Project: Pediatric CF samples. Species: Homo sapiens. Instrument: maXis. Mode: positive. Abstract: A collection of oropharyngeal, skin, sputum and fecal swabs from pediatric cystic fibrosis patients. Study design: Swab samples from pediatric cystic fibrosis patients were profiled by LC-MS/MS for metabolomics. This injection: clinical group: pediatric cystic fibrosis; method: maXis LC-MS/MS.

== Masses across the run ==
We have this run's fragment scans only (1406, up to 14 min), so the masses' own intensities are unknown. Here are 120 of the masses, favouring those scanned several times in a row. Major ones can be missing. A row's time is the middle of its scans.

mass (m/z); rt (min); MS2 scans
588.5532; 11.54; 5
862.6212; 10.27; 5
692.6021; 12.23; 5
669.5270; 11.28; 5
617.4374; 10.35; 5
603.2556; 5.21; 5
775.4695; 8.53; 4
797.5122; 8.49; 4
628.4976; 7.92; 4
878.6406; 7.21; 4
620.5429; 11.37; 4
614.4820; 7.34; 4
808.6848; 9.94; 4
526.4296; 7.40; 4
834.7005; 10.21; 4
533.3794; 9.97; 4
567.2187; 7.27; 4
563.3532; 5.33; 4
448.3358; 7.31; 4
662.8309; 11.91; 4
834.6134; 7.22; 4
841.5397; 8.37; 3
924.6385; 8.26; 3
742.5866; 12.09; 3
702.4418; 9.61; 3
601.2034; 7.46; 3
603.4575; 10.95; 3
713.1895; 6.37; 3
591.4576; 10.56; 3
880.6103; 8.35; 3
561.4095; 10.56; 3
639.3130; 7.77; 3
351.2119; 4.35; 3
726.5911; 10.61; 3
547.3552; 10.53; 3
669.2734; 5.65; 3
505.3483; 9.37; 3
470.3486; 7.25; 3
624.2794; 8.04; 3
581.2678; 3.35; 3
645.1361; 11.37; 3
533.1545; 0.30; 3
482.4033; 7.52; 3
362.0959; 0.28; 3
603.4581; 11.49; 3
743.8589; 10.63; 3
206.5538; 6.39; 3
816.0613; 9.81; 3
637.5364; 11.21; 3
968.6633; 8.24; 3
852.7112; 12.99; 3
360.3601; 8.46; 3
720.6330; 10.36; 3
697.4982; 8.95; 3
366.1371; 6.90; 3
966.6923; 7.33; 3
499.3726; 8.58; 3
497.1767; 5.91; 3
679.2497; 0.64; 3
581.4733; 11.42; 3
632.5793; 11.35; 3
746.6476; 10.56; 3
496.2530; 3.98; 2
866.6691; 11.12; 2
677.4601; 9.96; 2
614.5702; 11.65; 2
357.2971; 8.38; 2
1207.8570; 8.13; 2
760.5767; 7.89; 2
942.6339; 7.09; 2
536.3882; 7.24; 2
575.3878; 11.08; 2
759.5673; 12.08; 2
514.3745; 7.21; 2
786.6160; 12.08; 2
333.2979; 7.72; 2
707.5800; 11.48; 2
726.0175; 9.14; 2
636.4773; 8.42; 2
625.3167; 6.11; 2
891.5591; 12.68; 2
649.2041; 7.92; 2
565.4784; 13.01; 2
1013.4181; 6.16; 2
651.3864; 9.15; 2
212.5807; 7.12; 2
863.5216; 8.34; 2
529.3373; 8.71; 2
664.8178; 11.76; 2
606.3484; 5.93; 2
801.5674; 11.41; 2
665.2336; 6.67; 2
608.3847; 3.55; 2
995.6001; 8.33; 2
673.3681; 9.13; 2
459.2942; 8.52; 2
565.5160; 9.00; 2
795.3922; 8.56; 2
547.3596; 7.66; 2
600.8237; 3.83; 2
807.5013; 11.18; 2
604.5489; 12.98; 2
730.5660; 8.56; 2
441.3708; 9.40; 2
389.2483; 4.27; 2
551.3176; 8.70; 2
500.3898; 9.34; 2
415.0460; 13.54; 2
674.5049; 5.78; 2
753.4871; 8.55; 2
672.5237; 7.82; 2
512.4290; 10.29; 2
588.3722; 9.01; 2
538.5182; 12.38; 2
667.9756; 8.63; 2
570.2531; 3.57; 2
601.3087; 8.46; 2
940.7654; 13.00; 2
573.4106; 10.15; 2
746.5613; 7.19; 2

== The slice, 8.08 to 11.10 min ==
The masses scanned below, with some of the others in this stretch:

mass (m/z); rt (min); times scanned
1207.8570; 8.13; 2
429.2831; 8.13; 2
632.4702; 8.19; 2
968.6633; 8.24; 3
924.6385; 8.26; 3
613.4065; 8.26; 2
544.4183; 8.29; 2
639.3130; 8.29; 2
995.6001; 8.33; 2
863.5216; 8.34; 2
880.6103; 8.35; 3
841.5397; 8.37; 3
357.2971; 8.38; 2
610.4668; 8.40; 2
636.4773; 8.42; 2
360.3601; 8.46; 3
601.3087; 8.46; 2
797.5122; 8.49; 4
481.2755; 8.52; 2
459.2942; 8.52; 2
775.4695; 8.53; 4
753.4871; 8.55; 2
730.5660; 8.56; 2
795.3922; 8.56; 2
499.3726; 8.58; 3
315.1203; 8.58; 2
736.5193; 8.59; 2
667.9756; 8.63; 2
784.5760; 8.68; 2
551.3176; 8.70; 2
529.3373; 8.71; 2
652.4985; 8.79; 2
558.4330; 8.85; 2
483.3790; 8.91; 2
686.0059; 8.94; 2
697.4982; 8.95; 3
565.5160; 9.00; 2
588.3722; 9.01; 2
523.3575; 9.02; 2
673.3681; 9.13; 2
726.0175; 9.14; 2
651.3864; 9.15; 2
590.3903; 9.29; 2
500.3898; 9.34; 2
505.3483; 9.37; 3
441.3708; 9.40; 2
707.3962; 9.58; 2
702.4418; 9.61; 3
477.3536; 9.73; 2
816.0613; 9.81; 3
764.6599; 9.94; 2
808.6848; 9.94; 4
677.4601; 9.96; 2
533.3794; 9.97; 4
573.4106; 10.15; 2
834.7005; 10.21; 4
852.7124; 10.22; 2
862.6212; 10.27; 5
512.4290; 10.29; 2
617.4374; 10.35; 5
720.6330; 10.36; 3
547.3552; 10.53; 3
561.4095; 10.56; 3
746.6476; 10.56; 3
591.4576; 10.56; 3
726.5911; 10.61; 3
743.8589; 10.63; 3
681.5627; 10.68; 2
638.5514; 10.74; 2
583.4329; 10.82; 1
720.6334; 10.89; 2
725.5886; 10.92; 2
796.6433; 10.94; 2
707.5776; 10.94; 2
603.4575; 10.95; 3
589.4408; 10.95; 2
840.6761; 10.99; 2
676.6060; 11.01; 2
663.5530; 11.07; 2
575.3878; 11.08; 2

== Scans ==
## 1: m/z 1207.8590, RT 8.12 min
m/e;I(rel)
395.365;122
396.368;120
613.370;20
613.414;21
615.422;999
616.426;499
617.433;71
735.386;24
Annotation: Best ion formula, uncertain: C70H120NaO14+. Another ion of the same compound would help confirm this. Much of the strong signal is not assigned to this ion.

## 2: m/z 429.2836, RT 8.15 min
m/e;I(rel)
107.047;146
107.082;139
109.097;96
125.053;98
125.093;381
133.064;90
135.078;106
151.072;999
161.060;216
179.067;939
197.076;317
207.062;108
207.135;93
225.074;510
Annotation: Best ion formula, uncertain: C23H41O7+. Another ion of the same compound would help confirm this. Much of the strong signal is not assigned to this ion.

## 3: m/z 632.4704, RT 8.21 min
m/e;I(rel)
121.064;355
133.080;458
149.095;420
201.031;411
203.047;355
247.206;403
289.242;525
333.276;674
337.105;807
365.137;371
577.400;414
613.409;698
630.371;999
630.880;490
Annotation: No formula scored well. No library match.

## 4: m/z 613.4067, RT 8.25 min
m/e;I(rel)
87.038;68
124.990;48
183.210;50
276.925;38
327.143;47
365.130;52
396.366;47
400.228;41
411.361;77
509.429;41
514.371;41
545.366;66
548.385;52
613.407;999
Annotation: Best ion formula, uncertain: C35H58NaO7+. A better scan would help confirm this.

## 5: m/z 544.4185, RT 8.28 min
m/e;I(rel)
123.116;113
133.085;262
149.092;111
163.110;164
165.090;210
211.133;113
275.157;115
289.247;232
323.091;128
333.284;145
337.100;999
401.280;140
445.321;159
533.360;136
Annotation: Best ion formula, uncertain: C30H58NO7+. Much of the strong signal is not assigned to this ion.

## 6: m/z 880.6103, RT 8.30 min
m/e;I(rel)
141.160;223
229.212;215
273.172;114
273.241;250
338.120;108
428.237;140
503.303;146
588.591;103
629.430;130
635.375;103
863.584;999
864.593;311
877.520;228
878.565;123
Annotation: Losses from the precursor: NH3 to 863.584. No formula scored well. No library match.

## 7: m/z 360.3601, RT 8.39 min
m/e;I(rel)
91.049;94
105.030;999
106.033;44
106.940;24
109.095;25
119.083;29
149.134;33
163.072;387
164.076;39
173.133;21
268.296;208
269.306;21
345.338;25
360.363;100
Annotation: The ion is C25H46N+. A better scan would help confirm this. Much of the strong signal is not assigned to this ion.

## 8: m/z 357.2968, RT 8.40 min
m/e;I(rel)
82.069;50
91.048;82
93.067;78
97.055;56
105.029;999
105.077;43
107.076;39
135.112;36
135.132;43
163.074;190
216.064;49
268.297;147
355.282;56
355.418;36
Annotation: The ion is C21H41O4+. A better scan would help confirm this. Much of the strong signal is not assigned to this ion.

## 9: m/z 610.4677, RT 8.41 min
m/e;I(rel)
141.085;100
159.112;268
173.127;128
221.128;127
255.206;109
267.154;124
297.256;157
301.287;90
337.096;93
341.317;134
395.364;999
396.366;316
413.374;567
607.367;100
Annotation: The ion is C35H64NO7+. A better scan would help confirm this.

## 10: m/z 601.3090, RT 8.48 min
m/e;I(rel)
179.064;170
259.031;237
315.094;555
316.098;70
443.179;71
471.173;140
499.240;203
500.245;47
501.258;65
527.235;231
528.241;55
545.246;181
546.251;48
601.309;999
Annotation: Likely formula C28H51O10P ([M+Na]+, ion C28H51NaO10P+).

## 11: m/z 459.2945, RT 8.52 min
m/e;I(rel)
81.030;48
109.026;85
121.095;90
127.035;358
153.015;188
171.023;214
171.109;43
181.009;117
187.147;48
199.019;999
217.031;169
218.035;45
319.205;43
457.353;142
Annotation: Best ion formula, uncertain: C24H43O8+. A better scan would help confirm this.

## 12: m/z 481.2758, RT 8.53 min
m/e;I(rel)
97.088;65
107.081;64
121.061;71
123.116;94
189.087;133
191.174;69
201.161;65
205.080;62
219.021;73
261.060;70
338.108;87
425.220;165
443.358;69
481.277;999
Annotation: The ion is C24H42NaO8+. Another ion of the same compound would help confirm this.

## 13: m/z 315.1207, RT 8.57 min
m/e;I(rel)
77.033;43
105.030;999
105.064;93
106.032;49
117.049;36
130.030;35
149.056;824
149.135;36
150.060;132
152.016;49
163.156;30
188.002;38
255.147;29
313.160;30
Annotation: Best ion formula, uncertain: C18H19O5+. A better scan would help confirm this. Much of the strong signal is not assigned to this ion.

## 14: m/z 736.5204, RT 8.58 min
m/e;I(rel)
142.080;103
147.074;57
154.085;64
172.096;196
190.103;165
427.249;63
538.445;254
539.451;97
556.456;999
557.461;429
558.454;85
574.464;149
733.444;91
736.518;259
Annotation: Likely formula C38H73NO12 ([M+H]+, ion C38H74NO12+).
Assigned peaks: 154.085 C8H12NO2+ | 172.096 C8H14NO3+ | 538.445 C32H60NO5+ | 556.456 C32H62NO6+ | 574.464 C32H64NO7+ | 736.518 C38H74NO12+ (precursor)
Possible structures for C38H73NO12 [M+H]+ (probability): CCCCCCCCCCCCCCCCCCCCCCC(O)C(=O)NC(COC1OC(CO)C(O)C(O)C1O)C(O)C(O)CCCC(=O)O (in silico) 0.13 | not listed 0.87

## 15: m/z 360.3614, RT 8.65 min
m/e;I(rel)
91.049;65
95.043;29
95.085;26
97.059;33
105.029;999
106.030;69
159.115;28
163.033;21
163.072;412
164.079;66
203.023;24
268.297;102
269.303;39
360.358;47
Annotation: Best ion formula, uncertain: C25H46N+. The call may need more than this one scan. Much of the strong signal is not assigned to this ion.

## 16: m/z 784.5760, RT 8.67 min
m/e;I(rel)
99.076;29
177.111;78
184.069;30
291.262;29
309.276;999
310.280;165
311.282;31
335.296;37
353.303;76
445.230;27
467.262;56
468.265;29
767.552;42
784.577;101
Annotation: Likely formula C40H78O13 ([M+NH4]+, ion C40H82NO13+). A better scan would help confirm this.
Assigned peaks: 309.276 C20H37O2+ | 353.303 C22H41O3+ | 767.552 C40H79O13+ | 784.577 C40H82NO13+ (precursor)
Possible structures for C40H78O13 [M+NH4]+ (probability): CCCCCCCCC=CCCCCCCCC(=O)OCCOCCOCCOCCOCCOCCOCCOCCOCCOCCOCCO (in silico) 0.13 | not listed 0.87

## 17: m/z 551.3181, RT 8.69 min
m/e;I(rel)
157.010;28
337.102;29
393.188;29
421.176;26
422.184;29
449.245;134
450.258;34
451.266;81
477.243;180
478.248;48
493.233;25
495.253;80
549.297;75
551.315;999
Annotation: Best ion formula, uncertain: C28H48NaO9+. Another ion of the same compound would help confirm this.

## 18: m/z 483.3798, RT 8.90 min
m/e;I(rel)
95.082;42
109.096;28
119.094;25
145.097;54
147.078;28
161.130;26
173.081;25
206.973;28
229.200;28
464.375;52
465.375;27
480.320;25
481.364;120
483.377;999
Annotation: Best ion formula, uncertain: C30H52NaO3+. A better scan would help confirm this.

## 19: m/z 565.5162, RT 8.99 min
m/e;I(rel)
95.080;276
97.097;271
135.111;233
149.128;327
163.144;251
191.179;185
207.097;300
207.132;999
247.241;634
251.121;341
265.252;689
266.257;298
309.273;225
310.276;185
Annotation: The ion is C36H69O4+. A better scan would help confirm this. Much of the strong signal is not assigned to this ion.

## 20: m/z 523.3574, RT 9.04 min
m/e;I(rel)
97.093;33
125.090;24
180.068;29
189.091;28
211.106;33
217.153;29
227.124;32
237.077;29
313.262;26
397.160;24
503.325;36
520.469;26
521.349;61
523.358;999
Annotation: Best ion formula, uncertain: C28H52NaO7+. A better scan would help confirm this.

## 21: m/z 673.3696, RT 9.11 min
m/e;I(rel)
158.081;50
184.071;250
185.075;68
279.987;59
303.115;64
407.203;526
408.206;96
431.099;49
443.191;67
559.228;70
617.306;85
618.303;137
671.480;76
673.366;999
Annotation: Losses from the precursor: C4H8 to 617.306. Small ions: 158.081 C7H12NO3+. No formula scored well. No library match.

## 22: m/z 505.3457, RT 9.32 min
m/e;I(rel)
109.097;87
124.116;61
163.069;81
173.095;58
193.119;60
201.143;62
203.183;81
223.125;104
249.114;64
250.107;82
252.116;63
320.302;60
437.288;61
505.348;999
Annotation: Best ion formula, uncertain: C28H50NaO6+. A better scan would help confirm this.

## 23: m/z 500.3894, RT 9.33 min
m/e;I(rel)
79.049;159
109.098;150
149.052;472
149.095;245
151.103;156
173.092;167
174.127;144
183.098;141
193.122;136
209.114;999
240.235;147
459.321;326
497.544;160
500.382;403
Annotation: Small ions: 174.127 C12H16N+. No formula scored well. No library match.

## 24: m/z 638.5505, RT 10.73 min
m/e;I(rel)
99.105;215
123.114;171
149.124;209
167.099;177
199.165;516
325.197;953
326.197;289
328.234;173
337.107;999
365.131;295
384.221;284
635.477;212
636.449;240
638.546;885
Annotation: No formula scored well. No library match.

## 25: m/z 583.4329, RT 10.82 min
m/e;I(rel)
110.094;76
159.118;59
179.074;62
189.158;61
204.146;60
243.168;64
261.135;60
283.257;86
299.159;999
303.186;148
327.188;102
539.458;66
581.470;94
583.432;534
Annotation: Best ion formula, uncertain: C37H59O5+. A better scan would help confirm this. Much of the strong signal is not assigned to this ion.

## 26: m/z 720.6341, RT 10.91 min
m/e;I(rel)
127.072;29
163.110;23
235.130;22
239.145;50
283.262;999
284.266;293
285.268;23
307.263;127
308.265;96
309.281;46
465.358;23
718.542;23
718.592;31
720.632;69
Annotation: [M+NH4]+ of C41H82O8; a weak lead is CCCCCCCCCCCCCCCC(=O)OCCOCCOCCOCCOCCOCCOCCCCCCCCCCCCC or something close to it.
Assigned peaks: 283.262 C18H35O2+ | 307.263 C20H35O2+ | 720.632 C41H86NO8+ (precursor)

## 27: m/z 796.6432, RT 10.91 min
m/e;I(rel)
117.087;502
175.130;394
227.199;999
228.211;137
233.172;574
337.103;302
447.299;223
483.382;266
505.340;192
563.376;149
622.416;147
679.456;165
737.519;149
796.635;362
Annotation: Best ion formula, uncertain: C50H86NO6+.

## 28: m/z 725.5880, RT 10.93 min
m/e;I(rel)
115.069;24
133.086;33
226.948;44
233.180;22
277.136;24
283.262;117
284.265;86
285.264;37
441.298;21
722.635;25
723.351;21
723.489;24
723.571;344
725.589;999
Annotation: Appears at about the same time as scan 26, and the two masses fit one molecule, C41H82O8, as [M+NH4]+ there and [M+Na]+ here. So this ion is probably C41H82NaO8+.

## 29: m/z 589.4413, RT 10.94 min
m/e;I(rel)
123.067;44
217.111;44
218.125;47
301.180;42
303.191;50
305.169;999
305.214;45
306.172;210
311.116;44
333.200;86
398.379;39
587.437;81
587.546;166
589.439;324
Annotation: Ranked ion formulas (unconfirmed): C31H61N2O8+ 0.10. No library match.

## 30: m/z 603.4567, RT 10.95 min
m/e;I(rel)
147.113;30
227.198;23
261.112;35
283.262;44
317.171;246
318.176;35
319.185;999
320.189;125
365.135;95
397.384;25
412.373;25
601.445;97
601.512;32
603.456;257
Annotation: Best ion formula, uncertain: C35H64NaO6+.

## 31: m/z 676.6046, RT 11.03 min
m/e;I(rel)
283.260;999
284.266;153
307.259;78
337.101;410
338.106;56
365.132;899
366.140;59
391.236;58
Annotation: Best ion formula, uncertain: C39H82NO7+.

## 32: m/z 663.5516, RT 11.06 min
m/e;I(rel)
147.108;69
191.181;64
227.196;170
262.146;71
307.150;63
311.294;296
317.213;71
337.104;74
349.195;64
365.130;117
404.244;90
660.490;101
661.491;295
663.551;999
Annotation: Best ion formula, uncertain: C41H75O6+. A better scan would help confirm this.

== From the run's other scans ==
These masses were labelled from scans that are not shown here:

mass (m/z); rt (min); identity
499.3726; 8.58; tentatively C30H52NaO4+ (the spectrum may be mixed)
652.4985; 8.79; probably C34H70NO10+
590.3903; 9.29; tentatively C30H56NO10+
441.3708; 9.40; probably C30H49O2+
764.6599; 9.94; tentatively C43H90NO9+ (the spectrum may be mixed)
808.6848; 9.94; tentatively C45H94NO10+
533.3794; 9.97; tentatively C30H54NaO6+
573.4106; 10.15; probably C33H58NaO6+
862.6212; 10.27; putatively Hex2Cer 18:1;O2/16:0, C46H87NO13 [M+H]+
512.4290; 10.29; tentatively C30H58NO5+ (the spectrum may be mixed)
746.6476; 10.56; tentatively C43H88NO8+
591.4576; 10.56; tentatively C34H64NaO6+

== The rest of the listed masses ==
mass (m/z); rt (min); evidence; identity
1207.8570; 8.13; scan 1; tentatively C70H120NaO14+ (the spectrum may be mixed)
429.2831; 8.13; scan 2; tentatively C23H41O7+ (the spectrum may be mixed)
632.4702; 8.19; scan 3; unknown
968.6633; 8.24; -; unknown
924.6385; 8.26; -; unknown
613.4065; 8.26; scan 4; tentatively C35H58NaO7+
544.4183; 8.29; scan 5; tentatively C30H58NO7+ (the spectrum may be mixed)
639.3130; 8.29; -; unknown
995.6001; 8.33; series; likely an ethoxylated polymer, in a series with steps of C2H4O
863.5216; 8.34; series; likely an ethoxylated polymer, in a series with steps of C2H4O
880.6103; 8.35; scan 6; unknown
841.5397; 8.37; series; likely an ethoxylated polymer, in a series with steps of C2H4O
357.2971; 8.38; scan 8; probably C21H41O4+ (the spectrum may be mixed)
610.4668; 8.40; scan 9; probably C35H64NO7+
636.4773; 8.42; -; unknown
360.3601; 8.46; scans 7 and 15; probably C25H46N+ (the spectrum may be mixed)
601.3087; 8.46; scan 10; probably C28H51O10P [M+Na]+
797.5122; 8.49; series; likely an ethoxylated polymer, in a series with steps of C2H4O
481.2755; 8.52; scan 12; probably C24H42NaO8+
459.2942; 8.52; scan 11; tentatively C24H43O8+
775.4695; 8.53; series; likely an ethoxylated polymer, in a series with steps of C2H4O
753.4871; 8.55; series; likely an ethoxylated polymer, in a series with steps of C2H4O
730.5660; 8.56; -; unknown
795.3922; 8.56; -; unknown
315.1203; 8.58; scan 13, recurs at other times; tentatively C18H19O5+ (the spectrum may be mixed) (perhaps background, or a peak's tail)
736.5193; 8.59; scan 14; probably C38H73NO12 [M+H]+
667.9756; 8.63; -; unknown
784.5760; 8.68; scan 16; probably C40H78O13 [M+NH4]+
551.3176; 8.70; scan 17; tentatively C28H48NaO9+
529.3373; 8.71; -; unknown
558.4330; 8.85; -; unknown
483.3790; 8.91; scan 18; tentatively C30H52NaO3+
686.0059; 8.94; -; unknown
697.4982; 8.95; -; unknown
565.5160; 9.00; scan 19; probably C36H69O4+ (the spectrum may be mixed)
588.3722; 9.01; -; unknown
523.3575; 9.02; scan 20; tentatively C28H52NaO7+
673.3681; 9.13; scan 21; unknown
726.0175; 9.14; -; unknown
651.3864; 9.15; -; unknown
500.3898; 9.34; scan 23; unknown
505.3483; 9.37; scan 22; tentatively C28H50NaO6+
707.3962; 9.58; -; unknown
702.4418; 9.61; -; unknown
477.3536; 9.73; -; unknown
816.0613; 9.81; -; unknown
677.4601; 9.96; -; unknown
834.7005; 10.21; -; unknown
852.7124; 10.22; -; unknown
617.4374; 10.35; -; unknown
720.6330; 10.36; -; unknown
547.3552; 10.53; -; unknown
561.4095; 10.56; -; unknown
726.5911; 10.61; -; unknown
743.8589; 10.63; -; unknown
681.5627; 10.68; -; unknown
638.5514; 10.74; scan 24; unknown
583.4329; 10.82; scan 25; tentatively C37H59O5+ (the spectrum may be mixed)
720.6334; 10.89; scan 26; tentatively CCCCCCCCCCCCCCCC(=O)OCCOCCOCCOCCOCCOCCOCCCCCCCCCCCCC or an isomer, C41H82O8 [M+NH4]+, usually a lab contaminant
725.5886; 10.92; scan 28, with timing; probably [M+Na]+ of the molecule that gives 720.6334 (C41H82O8), usually a lab contaminant
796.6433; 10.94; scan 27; tentatively C50H86NO6+
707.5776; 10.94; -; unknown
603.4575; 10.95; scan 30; tentatively C35H64NaO6+
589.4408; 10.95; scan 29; unknown
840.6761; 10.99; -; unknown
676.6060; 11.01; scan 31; tentatively C39H82NO7+
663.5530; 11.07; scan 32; tentatively C41H75O6+
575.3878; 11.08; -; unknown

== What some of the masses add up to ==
- At 10.89 min, 2 masses probably come from one molecule, tentatively CCCCCCCCCCCCCCCC(=O)OCCOCCOCCOCCOCCOCCOCCCCCCCCCCCCC or an isomer (C41H82O8), usually a lab contaminant: 720.6334 [M+NH4]+ and 725.5886 [M+Na]+.